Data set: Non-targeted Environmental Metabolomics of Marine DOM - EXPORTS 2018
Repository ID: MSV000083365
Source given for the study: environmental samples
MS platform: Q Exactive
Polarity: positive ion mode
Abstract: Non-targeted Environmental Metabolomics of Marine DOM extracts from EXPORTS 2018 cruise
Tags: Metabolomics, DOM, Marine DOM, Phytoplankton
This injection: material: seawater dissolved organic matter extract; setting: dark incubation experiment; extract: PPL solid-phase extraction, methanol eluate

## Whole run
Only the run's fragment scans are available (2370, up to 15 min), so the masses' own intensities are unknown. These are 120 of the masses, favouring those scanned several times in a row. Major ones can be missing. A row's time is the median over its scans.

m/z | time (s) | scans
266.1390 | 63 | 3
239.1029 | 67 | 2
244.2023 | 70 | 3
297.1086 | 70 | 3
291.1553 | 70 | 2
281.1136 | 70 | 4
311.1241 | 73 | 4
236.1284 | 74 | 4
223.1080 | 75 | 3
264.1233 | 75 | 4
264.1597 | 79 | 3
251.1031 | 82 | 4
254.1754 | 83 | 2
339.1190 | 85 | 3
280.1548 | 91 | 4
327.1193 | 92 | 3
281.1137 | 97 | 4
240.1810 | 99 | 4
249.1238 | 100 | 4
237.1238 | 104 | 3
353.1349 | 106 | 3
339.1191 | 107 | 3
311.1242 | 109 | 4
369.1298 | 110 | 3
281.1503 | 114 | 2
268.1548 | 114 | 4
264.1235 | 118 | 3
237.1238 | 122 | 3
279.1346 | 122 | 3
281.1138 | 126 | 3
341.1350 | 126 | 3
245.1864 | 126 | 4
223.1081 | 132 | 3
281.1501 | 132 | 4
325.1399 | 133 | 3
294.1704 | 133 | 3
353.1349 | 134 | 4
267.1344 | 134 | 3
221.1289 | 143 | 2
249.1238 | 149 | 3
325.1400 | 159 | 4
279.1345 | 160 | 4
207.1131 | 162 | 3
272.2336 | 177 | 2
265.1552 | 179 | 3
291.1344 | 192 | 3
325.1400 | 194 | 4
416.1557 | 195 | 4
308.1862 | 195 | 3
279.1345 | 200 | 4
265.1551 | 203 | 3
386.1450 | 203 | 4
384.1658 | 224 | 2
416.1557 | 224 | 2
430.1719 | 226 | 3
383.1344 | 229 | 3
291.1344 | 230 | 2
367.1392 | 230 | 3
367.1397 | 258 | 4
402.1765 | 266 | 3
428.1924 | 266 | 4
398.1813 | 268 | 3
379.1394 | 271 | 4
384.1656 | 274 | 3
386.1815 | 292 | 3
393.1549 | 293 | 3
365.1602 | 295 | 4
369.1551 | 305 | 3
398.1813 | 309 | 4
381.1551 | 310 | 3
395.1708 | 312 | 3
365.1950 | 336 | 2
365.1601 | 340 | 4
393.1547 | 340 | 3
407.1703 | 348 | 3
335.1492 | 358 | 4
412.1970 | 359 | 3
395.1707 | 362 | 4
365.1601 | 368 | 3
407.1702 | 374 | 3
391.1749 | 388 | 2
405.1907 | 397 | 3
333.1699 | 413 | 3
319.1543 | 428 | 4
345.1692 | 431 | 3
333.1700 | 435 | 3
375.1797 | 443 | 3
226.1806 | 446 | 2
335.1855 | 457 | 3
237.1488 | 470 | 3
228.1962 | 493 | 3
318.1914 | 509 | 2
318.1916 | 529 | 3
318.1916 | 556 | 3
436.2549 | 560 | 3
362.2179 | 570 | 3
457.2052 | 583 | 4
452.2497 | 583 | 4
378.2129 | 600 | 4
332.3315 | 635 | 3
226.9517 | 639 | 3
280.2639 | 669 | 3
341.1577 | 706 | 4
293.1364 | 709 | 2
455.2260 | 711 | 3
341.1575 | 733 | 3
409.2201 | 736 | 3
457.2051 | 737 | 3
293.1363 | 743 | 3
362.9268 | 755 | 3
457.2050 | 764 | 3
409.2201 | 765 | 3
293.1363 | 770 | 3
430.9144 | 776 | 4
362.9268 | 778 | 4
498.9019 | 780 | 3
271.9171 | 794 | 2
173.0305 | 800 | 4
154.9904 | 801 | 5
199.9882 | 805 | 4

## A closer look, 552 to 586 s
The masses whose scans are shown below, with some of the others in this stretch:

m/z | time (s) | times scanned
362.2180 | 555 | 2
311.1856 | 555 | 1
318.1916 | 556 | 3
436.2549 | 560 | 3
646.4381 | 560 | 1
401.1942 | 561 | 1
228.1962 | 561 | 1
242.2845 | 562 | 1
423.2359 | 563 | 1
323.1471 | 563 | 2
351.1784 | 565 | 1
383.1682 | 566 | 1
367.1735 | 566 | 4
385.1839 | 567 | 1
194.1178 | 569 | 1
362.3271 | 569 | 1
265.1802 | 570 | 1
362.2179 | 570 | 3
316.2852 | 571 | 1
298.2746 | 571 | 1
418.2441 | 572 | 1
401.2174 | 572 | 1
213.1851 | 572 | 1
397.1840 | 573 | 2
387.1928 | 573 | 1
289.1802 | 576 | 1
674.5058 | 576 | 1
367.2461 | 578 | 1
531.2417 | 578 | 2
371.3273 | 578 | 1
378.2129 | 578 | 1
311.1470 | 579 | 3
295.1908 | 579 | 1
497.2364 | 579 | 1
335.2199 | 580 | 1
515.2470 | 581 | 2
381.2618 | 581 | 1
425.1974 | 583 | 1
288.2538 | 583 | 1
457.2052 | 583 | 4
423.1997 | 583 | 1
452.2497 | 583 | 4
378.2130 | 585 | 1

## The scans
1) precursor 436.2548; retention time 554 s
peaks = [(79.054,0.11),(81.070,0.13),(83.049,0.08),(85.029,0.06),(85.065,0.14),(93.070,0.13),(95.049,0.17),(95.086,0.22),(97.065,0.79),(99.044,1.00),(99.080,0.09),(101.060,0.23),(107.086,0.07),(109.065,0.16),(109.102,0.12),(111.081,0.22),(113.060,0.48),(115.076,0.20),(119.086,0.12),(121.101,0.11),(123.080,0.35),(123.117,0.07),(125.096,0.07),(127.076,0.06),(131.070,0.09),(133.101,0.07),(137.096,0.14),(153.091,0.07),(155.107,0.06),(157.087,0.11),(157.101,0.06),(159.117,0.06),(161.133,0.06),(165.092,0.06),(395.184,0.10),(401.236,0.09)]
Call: Likely formula C20H34O9 ([M+NH4]+, ion C20H38NO9+). (p = 0.86).
Fragment ions: 79.054 C6H7+; 81.070 C6H9+; 83.049 C5H7O+; 85.029 C4H5O2+; 85.065 C5H9O+; 93.070 C7H9+; 95.049 C6H7O+; 95.086 C7H11+; 97.065 C6H9O+; 99.044 C5H7O2+; 99.080 C6H11O+; 101.060 C5H9O2+; 107.086 C8H11+; 109.065 C7H9O+; 109.102 C8H13+; 111.081 C7H11O+; 113.060 C6H9O2+; 115.076 C6H11O2+; 119.086 C9H11+; 121.101 C9H13+; 123.117 C9H15+; 125.096 C8H13O+; 127.076 C7H11O2+; 131.070 C6H11O3+; 133.101 C10H13+; 137.096 C9H13O+; 153.091 C9H13O2+; 155.107 C9H15O2+; 157.087 C8H13O3+; 157.101 C12H13+; 159.117 C12H15+; 161.133 C12H17+; 165.092 C10H13O2+

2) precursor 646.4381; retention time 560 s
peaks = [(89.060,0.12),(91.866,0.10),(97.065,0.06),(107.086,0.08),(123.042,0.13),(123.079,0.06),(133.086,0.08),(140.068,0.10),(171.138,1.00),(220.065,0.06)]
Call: Tentatively CCCCCCCC(=O)OCCOCCOCCOCCOCCOCCOCCOCCOCCOCCOCCO (C30H60O13, [M+NH4]+). (p = 0.69). Likely class: Fatty Acyls.
Fragment ions: 89.060 C4H9O2+; 97.065 C6H9O+; 107.086 C8H11+; 133.086 C6H13O3+; 171.138 C10H19O2+
Ranked candidates for C30H60O13 [M+NH4]+: CCCCCCCC(=O)OCCOCCOCCOCCOCCOCCOCCOCCOCCOCCOCCO 0.69; CCCCC(CC)C(=O)OCCOCCOCCOCCOCCOCCOCCOCCOCCOCCOCCO 0.07; not listed 0.24

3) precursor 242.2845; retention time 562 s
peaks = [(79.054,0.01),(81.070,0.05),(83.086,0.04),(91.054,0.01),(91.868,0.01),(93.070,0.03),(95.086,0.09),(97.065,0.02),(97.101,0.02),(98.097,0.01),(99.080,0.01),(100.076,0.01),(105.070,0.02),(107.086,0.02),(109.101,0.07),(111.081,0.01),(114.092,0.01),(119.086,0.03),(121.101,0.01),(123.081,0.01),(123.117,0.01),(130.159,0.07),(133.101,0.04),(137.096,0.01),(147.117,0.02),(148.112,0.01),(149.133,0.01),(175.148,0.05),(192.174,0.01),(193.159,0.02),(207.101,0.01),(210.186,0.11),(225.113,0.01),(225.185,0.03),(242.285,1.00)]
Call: Ion formula probably C16H36N+.

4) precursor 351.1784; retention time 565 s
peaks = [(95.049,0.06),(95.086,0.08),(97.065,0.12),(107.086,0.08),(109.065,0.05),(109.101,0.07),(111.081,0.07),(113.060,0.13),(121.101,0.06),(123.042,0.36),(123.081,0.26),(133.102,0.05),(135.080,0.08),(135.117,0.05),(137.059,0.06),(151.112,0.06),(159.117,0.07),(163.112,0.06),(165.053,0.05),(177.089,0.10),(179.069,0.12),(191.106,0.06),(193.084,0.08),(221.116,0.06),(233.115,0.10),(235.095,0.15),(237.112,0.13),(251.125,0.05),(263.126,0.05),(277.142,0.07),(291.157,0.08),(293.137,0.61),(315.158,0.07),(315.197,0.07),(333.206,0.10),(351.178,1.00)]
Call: Likely formula C17H28O6 ([M+Na]+, ion C17H28NaO6+). A better scan would help confirm this. (p = 0.82).
Fragment ions: 95.049 C6H7O+; 95.086 C7H11+; 97.065 C6H9O+; 107.086 C8H11+; 109.065 C7H9O+; 109.101 C8H13+; 111.081 C7H11O+; 113.060 C6H9O2+; 121.101 C9H13+; 123.042 C5H8NaO2+; 133.102 C10H13+; 135.080 C9H11O+; 135.117 C10H15+; 137.059 C6H10NaO2+; 151.112 C10H15O+; 159.117 C12H15+; 163.112 C11H15O+; 165.053 C7H10NaO3+; 177.089 C9H14NaO2+; 179.069 C8H12NaO3+; 193.084 C9H14NaO3+; 221.116 C11H18NaO3+; 233.115 C12H18NaO3+; 235.095 C11H16NaO4+; 237.112 C13H17O4+; 251.125 C12H20NaO4+; 263.126 C13H20NaO4+ (loss of C4H8O2); 277.142 C14H22NaO4+ (loss of C3H6O2); 291.157 C15H24NaO4+ (loss of C2H4O2); 293.137 C14H22NaO5+ (loss of C3H6O); 351.178 C17H28NaO6+ (precursor)

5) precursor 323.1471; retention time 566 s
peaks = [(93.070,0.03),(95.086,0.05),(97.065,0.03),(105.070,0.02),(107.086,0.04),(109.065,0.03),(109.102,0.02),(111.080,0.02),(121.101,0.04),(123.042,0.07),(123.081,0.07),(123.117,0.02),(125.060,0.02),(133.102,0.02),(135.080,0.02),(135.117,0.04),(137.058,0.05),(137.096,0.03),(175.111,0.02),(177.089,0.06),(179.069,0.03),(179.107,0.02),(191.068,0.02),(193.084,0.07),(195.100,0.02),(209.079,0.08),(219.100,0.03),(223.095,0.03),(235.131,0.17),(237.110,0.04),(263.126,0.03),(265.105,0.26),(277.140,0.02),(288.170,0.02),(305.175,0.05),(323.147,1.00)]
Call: Likely formula C15H24O6 ([M+Na]+, ion C15H24NaO6+). (p = 0.84).
Fragment ions: 93.070 C7H9+; 95.086 C7H11+; 97.065 C6H9O+; 105.070 C8H9+; 107.086 C8H11+; 109.065 C7H9O+; 109.102 C8H13+; 111.080 C7H11O+; 121.101 C9H13+; 123.042 C5H8NaO2+; 123.117 C9H15+; 125.060 C7H9O2+; 133.102 C10H13+; 135.080 C9H11O+; 135.117 C10H15+; 137.058 C6H10NaO2+; 137.096 C9H13O+; 175.111 C12H15O+; 177.089 C9H14NaO2+; 179.069 C8H12NaO3+; 179.107 C11H15O2+; 191.068 C9H12NaO3+; 193.084 C9H14NaO3+; 195.100 C9H16NaO3+; 209.079 C9H14NaO4+; 219.100 C11H16NaO3+; 223.095 C10H16NaO4+; 235.131 C12H20NaO3+ (loss of C3H4O3); 237.110 C11H18NaO4+ (loss of C4H6O2); 263.126 C13H20NaO4+ (loss of C2H4O2); 265.105 C12H18NaO5+ (loss of C3H6O); 323.147 C15H24NaO6+ (precursor)

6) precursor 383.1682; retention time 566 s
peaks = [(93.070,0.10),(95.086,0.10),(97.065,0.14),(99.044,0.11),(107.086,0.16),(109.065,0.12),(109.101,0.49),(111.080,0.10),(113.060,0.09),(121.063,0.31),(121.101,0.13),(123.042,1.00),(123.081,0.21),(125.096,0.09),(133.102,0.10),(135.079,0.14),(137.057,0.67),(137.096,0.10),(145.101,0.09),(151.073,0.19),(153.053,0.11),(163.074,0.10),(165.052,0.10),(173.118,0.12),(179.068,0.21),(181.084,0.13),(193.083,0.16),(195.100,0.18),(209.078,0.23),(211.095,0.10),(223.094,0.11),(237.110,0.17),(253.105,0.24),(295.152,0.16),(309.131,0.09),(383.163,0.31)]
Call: Likely formula C17H28O8 ([M+Na]+, ion C17H28NaO8+). (p = 0.79).
Fragment ions: 93.070 C7H9+; 95.086 C7H11+; 97.065 C6H9O+; 99.044 C5H7O2+; 107.086 C8H11+; 109.065 C7H9O+; 109.101 C8H13+; 111.080 C7H11O+; 113.060 C6H9O2+; 121.063 C6H10NaO+; 121.101 C9H13+; 123.042 C5H8NaO2+; 125.096 C8H13O+; 133.102 C10H13+; 135.079 C7H12NaO+; 137.057 C6H10NaO2+; 137.096 C9H13O+; 145.101 C11H13+; 151.073 C7H12NaO2+; 153.053 C6H10NaO3+; 163.074 C8H12NaO2+; 165.052 C7H10NaO3+; 173.118 C9H17O3+; 179.068 C8H12NaO3+; 181.084 C8H14NaO3+; 193.083 C9H14NaO3+; 195.100 C9H16NaO3+; 209.078 C9H14NaO4+; 211.095 C9H16NaO4+; 223.094 C10H16NaO4+; 237.110 C11H18NaO4+; 253.105 C11H18NaO5+; 295.152 C14H24NaO5+ (loss of C3H4O3); 309.131 C14H22NaO6+ (loss of C3H6O2)

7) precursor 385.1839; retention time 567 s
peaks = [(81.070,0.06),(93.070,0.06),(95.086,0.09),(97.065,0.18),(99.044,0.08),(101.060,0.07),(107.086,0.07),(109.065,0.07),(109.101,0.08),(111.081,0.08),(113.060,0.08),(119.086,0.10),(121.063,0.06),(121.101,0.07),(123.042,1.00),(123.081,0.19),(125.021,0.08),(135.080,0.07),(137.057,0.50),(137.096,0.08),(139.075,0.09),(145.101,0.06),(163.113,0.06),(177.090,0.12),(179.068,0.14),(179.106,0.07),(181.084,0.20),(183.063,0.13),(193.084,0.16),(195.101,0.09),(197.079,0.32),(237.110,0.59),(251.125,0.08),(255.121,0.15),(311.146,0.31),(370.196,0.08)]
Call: Ion formula probably C17H30NaO8+. (p = 0.62).
Fragment ions: 81.070 C6H9+; 93.070 C7H9+; 95.086 C7H11+; 97.065 C6H9O+; 99.044 C5H7O2+; 101.060 C5H9O2+; 107.086 C8H11+; 109.065 C7H9O+; 109.101 C8H13+; 111.081 C7H11O+; 113.060 C6H9O2+; 119.086 C9H11+; 121.063 C6H10NaO+; 121.101 C9H13+; 123.042 C5H8NaO2+; 125.021 C4H6NaO3+; 135.080 C9H11O+; 137.057 C6H10NaO2+; 137.096 C9H13O+; 139.075 C8H11O2+; 145.101 C11H13+; 163.113 C11H15O+; 177.090 C9H14NaO2+; 179.068 C8H12NaO3+; 181.084 C8H14NaO3+; 183.063 C7H12NaO4+; 193.084 C9H14NaO3+; 197.079 C8H14NaO4+; 237.110 C11H18NaO4+; 251.125 C12H20NaO4+; 255.121 C11H20NaO5+; 311.146 C14H24NaO6+ (loss of C3H6O2)

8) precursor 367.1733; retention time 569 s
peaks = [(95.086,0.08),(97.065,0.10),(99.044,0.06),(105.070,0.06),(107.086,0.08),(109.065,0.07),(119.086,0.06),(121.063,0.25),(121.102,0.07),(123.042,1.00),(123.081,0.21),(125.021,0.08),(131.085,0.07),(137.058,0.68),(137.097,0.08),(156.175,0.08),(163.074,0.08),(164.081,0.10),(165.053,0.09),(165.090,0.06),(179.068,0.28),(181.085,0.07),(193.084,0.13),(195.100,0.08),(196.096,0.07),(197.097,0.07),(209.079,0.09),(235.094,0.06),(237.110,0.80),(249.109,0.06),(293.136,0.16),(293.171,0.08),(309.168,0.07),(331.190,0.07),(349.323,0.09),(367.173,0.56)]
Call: Likely formula C17H28O7 ([M+Na]+, ion C17H28NaO7+). (p = 0.81).
Fragment ions: 95.086 C7H11+; 97.065 C6H9O+; 99.044 C5H7O2+; 105.070 C8H9+; 107.086 C8H11+; 109.065 C7H9O+; 119.086 C9H11+; 121.063 C6H10NaO+; 121.102 C9H13+; 123.042 C5H8NaO2+; 125.021 C4H6NaO3+; 131.085 C10H11+; 137.058 C6H10NaO2+; 137.097 C9H13O+; 163.074 C8H12NaO2+; 165.053 C7H10NaO3+; 179.068 C8H12NaO3+; 181.085 C8H14NaO3+; 193.084 C9H14NaO3+; 195.100 C9H16NaO3+; 209.079 C9H14NaO4+; 235.094 C11H16NaO4+; 237.110 C11H18NaO4+; 293.136 C14H22NaO5+ (loss of C3H6O2); 309.168 C15H26NaO5+ (loss of C2H2O2); 367.173 C17H28NaO7+ (precursor)

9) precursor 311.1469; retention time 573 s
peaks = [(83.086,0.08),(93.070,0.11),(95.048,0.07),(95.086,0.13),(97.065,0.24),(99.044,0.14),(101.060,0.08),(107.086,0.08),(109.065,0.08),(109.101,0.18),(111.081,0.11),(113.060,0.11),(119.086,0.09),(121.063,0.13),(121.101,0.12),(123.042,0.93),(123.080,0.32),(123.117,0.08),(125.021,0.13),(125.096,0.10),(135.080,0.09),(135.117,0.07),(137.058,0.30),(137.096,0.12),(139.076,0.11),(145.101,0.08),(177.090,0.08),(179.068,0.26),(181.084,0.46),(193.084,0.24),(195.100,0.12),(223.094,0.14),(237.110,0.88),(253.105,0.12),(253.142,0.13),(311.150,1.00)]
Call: Low-mass fragments fit 145.101 C11H13+, 139.076 C8H11O2+, 137.096 C9H13O+, 135.117 C10H15+, 135.080 C9H11O+, 125.096 C8H13O+, 123.117 C9H15+, 121.101 C9H13+, 119.086 C9H11+, 113.060 C6H9O2+, 111.081 C7H11O+, 109.101 C8H13+, 109.065 C7H9O+, 107.086 C8H11+, 101.060 C5H9O2+, 99.044 C5H7O2+, 97.065 C6H9O+, 95.086 C7H11+, 93.070 C7H9+, 83.086 C6H11+.

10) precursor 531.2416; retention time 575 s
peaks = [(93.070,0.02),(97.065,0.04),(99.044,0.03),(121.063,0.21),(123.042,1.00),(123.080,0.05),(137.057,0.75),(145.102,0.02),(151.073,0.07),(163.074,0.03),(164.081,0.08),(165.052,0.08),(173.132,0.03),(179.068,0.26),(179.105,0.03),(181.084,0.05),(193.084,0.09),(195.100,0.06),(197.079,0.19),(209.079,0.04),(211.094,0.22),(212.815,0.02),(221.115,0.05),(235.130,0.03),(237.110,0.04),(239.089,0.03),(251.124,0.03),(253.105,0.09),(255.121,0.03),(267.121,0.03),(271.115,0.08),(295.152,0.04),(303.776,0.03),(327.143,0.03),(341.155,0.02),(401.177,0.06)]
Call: Tentative formulas, best first: C23H40NaO12+ 0.18.

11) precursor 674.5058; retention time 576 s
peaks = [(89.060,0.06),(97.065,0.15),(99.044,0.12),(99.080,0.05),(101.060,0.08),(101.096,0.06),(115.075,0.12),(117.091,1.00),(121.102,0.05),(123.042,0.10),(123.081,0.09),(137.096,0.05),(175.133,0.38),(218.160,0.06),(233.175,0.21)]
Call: Tentatively PPG (11), CC(O)COC(C)COC(C)COC(C)COC(C)COC(C)COC(C)COC(C)COC(C)COC(C)COC(C)CO (C33H68O12, [M+NH4]+). (p = 0.69). Likely class: Organooxygen compounds.
Fragment ions: 89.060 C4H9O2+; 97.065 C6H9O+; 99.044 C5H7O2+; 99.080 C6H11O+; 101.060 C5H9O2+; 101.096 C6H13O+; 115.075 C6H11O2+; 117.091 C6H13O2+; 121.102 C9H13+; 137.096 C9H13O+; 175.133 C9H19O3+; 233.175 C12H25O4+
Ranked candidates for C33H68O12 [M+NH4]+: PPG (11), CC(O)COC(C)COC(C)COC(C)COC(C)COC(C)COC(C)COC(C)COC(C)COC(C)COC(C)CO 0.69; not listed 0.31

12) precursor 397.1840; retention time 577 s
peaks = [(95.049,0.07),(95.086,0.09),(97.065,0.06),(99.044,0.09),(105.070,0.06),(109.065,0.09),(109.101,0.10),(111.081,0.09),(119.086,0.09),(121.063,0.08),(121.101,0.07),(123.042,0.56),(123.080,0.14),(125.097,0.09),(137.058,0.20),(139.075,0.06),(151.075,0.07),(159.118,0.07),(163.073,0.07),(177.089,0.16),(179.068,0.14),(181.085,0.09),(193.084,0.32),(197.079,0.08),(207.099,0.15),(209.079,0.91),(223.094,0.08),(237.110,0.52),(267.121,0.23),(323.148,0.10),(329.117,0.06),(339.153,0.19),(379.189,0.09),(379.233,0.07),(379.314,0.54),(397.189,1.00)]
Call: Low-mass fragments fit 125.097 C8H13O+, 121.101 C9H13+, 119.086 C9H11+, 111.081 C7H11O+, 109.101 C8H13+, 109.065 C7H9O+, 105.070 C8H9+, 99.044 C5H7O2+, 97.065 C6H9O+, 95.086 C7H11+, 95.049 C6H7O+.

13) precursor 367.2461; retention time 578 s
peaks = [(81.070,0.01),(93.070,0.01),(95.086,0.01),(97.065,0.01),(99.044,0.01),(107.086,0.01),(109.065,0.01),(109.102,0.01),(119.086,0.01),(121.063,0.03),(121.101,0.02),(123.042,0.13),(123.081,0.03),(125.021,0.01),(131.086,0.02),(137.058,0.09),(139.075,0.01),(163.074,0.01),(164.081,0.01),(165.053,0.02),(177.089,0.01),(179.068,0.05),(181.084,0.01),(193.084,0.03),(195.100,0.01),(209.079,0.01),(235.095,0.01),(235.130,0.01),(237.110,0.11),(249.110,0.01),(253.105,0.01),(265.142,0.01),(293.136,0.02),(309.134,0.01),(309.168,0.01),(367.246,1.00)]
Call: Likely formula C19H36O5 ([M+Na]+, ion C19H36NaO5+). (p = 0.89).
Fragment ions: 81.070 C6H9+; 93.070 C7H9+; 95.086 C7H11+; 97.065 C6H9O+; 99.044 C5H7O2+; 107.086 C8H11+; 109.065 C7H9O+; 109.102 C8H13+; 119.086 C9H11+; 121.063 C6H10NaO+; 121.101 C9H13+; 123.042 C5H8NaO2+; 125.021 C4H6NaO3+; 131.086 C10H11+; 137.058 C6H10NaO2+; 139.075 C8H11O2+; 163.074 C8H12NaO2+; 165.053 C7H10NaO3+; 177.089 C9H14NaO2+; 179.068 C8H12NaO3+; 181.084 C8H14NaO3+; 193.084 C9H14NaO3+; 195.100 C9H16NaO3+; 209.079 C9H14NaO4+; 235.130 C12H20NaO3+; 237.110 C11H18NaO4+; 253.105 C11H18NaO5+; 265.142 C13H22NaO4+; 309.168 C15H26NaO5+ (loss of C4H10); 367.246 C19H36NaO5+ (precursor)

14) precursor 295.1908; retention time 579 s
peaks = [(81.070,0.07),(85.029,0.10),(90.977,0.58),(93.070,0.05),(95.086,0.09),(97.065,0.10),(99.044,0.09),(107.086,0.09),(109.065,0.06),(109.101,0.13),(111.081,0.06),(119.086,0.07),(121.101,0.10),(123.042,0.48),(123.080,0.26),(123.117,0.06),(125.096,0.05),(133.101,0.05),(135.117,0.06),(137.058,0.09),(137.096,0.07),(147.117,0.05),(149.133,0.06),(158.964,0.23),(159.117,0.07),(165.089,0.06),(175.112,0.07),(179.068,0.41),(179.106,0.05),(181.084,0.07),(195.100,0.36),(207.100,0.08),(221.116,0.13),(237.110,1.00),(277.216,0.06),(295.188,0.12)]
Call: Ion formula probably C17H27O4+.

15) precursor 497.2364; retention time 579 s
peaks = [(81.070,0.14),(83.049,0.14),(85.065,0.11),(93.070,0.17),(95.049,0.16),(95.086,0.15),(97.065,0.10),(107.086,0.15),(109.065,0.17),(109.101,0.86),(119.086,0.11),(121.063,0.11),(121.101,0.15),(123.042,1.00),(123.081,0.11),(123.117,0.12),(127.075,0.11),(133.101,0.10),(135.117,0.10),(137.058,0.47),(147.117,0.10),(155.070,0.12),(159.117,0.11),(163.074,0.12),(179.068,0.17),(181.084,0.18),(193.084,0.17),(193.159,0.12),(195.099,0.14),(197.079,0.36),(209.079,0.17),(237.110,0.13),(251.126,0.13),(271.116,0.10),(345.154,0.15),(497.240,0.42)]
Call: Ion formula probably C23H38NaO10+. (p = 0.56).
Fragment ions: 81.070 C6H9+; 83.049 C5H7O+; 85.065 C5H9O+; 93.070 C7H9+; 95.049 C6H7O+; 95.086 C7H11+; 97.065 C6H9O+; 107.086 C8H11+; 109.065 C7H9O+; 109.101 C8H13+; 119.086 C9H11+; 121.063 C6H10NaO+; 121.101 C9H13+; 123.042 C5H8NaO2+; 123.117 C9H15+; 127.075 C7H11O2+; 133.101 C10H13+; 135.117 C10H15+; 137.058 C6H10NaO2+; 147.117 C11H15+; 155.070 C8H11O3+; 159.117 C12H15+; 163.074 C8H12NaO2+; 179.068 C8H12NaO3+; 181.084 C8H14NaO3+; 193.084 C9H14NaO3+; 193.159 C13H21O+; 195.099 C9H16NaO3+; 197.079 C8H14NaO4+; 209.079 C9H14NaO4+; 237.110 C11H18NaO4+; 251.126 C12H20NaO4+; 271.116 C11H20NaO6+; 345.154 C16H25O8+; 497.240 C23H38NaO10+ (precursor)

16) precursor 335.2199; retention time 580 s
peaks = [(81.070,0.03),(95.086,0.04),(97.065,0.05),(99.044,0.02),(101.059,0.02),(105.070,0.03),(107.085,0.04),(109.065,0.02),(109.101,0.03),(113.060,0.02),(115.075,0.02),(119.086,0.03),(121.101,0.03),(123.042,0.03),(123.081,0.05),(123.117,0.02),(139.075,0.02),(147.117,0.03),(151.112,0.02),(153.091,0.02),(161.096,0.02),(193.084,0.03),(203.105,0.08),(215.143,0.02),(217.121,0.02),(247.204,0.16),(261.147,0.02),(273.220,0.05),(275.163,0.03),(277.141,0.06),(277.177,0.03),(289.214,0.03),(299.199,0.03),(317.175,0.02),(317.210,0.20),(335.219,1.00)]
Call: Likely formula C18H32O4 ([M+Na]+, ion C18H32NaO4+). (p = 0.76).
Fragment ions: 81.070 C6H9+; 95.086 C7H11+; 97.065 C6H9O+; 99.044 C5H7O2+; 101.059 C5H9O2+; 105.070 C8H9+; 107.085 C8H11+; 109.065 C7H9O+; 109.101 C8H13+; 113.060 C6H9O2+; 115.075 C6H11O2+; 119.086 C9H11+; 121.101 C9H13+; 123.042 C5H8NaO2+; 123.117 C9H15+; 139.075 C8H11O2+; 147.117 C11H15+; 151.112 C10H15O+; 153.091 C9H13O2+; 161.096 C11H13O+; 193.084 C9H14NaO3+; 203.105 C11H16NaO2+; 215.143 C15H19O+; 217.121 C12H18NaO2+; 247.204 C15H28NaO+ (loss of C3H4O3); 261.147 C14H22NaO3+ (loss of C4H10O); 273.220 C17H30NaO+ (loss of CH2O3); 277.141 C14H22NaO4+ (loss of C4H10); 277.177 C15H26NaO3+ (loss of C3H6O); 289.214 C17H30NaO2+ (loss of CH2O2); 317.210 C18H30NaO3+ (loss of H2O); 335.219 C18H32NaO4+ (precursor)

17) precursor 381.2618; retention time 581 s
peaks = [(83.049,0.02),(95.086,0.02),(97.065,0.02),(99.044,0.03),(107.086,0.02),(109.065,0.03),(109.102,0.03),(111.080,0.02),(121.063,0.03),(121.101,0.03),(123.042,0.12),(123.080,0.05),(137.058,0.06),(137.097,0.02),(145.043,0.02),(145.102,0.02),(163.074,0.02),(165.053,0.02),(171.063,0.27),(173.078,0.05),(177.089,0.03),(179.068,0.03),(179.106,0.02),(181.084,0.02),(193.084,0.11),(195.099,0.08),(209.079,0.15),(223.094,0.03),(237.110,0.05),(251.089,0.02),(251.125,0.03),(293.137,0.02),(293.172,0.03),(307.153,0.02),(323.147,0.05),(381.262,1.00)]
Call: Ion formula probably C20H38NaO5+. (p = 0.67).
Fragment ions: 83.049 C5H7O+; 95.086 C7H11+; 97.065 C6H9O+; 99.044 C5H7O2+; 107.086 C8H11+; 109.065 C7H9O+; 109.102 C8H13+; 111.080 C7H11O+; 121.063 C6H10NaO+; 121.101 C9H13+; 123.042 C5H8NaO2+; 137.058 C6H10NaO2+; 137.097 C9H13O+; 145.102 C11H13+; 163.074 C8H12NaO2+; 165.053 C7H10NaO3+; 171.063 C6H12NaO4+; 173.078 C6H14NaO4+; 177.089 C9H14NaO2+; 179.068 C8H12NaO3+; 179.106 C11H15O2+; 181.084 C8H14NaO3+; 193.084 C9H14NaO3+; 195.099 C9H16NaO3+; 209.079 C9H14NaO4+; 223.094 C10H16NaO4+; 237.110 C11H18NaO4+; 251.125 C12H20NaO4+; 293.172 C15H26NaO4+ (loss of C5H12O); 381.262 C20H38NaO5+ (precursor)

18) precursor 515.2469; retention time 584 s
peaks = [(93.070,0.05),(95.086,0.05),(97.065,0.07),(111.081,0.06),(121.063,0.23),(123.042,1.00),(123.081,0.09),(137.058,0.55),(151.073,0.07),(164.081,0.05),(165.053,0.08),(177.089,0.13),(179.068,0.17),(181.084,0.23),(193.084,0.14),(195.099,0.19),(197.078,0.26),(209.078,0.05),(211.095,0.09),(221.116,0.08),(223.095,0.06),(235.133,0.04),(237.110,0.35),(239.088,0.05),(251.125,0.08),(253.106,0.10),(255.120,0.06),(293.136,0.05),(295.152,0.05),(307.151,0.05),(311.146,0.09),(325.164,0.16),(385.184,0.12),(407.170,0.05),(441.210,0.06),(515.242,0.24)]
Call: Likely formula C23H40O11 ([M+Na]+, ion C23H40NaO11+). (p = 0.74).
Fragment ions: 93.070 C7H9+; 95.086 C7H11+; 97.065 C6H9O+; 111.081 C7H11O+; 121.063 C6H10NaO+; 123.042 C5H8NaO2+; 137.058 C6H10NaO2+; 151.073 C7H12NaO2+; 165.053 C7H10NaO3+; 177.089 C9H14NaO2+; 179.068 C8H12NaO3+; 181.084 C8H14NaO3+; 193.084 C9H14NaO3+; 195.099 C9H16NaO3+; 197.078 C8H14NaO4+; 209.078 C9H14NaO4+; 211.095 C9H16NaO4+; 223.095 C10H16NaO4+; 235.133 C14H19O3+; 237.110 C11H18NaO4+; 251.125 C12H20NaO4+; 253.106 C11H18NaO5+; 255.120 C11H20NaO5+; 293.136 C14H22NaO5+; 295.152 C14H24NaO5+; 385.184 C17H30NaO8+; 441.210 C20H34NaO9+ (loss of C3H6O2); 515.242 C23H40NaO11+ (precursor)

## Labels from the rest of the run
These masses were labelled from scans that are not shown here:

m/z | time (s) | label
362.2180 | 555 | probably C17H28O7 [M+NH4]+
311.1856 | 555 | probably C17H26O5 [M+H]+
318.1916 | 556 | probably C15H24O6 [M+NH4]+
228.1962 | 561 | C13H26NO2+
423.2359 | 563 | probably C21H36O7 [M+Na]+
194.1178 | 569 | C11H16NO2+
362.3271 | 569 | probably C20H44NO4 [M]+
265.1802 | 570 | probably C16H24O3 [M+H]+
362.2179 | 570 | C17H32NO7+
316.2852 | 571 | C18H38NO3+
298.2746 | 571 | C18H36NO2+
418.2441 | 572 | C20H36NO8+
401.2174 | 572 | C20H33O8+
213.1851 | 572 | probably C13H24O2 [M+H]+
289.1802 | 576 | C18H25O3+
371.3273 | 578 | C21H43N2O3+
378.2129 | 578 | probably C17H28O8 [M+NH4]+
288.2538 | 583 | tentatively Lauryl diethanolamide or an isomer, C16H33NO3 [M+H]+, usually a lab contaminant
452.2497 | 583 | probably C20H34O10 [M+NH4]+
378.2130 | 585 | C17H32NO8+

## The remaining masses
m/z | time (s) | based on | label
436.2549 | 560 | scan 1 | probably C20H34O9 [M+NH4]+
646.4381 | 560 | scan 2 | tentatively CCCCCCCC(=O)OCCOCCOCCOCCOCCOCCOCCOCCOCCOCCOCCO, C30H60O13 [M+NH4]+, usually a lab contaminant
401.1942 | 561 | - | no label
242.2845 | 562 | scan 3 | tentatively C16H36N+
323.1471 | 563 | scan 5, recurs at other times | probably C15H24O6 [M+Na]+ (perhaps background, or a peak's tail)
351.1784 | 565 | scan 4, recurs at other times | probably C17H28O6 [M+Na]+ (perhaps background, or a peak's tail)
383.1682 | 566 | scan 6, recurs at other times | probably C17H28O8 [M+Na]+ (perhaps background, or a peak's tail)
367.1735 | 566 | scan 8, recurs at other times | probably C17H28O7 [M+Na]+ (perhaps background, or a peak's tail)
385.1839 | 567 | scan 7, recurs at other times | tentatively C17H30NaO8+ (perhaps background, or a peak's tail)
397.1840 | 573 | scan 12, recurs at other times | no label (perhaps background, or a peak's tail)
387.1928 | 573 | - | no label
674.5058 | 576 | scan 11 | tentatively PPG (11), C33H68O12 [M+NH4]+, usually a lab contaminant
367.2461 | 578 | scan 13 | probably C19H36O5 [M+Na]+
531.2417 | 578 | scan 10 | no label
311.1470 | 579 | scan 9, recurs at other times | no label (perhaps background, or a peak's tail)
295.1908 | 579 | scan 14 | tentatively C17H27O4+
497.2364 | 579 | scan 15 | tentatively C23H38NaO10+
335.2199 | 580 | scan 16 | probably C18H32O4 [M+Na]+
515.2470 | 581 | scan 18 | probably C23H40O11 [M+Na]+
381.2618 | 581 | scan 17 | tentatively C20H38NaO5+
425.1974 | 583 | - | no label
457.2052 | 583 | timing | probably [M+Na]+ of the molecule that gives 452.2497 (C20H34O10)
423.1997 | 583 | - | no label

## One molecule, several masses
- At 583 s, 2 masses probably come from one molecule, C20H34O10: 452.2497 [M+NH4]+ and 457.2052 [M+Na]+.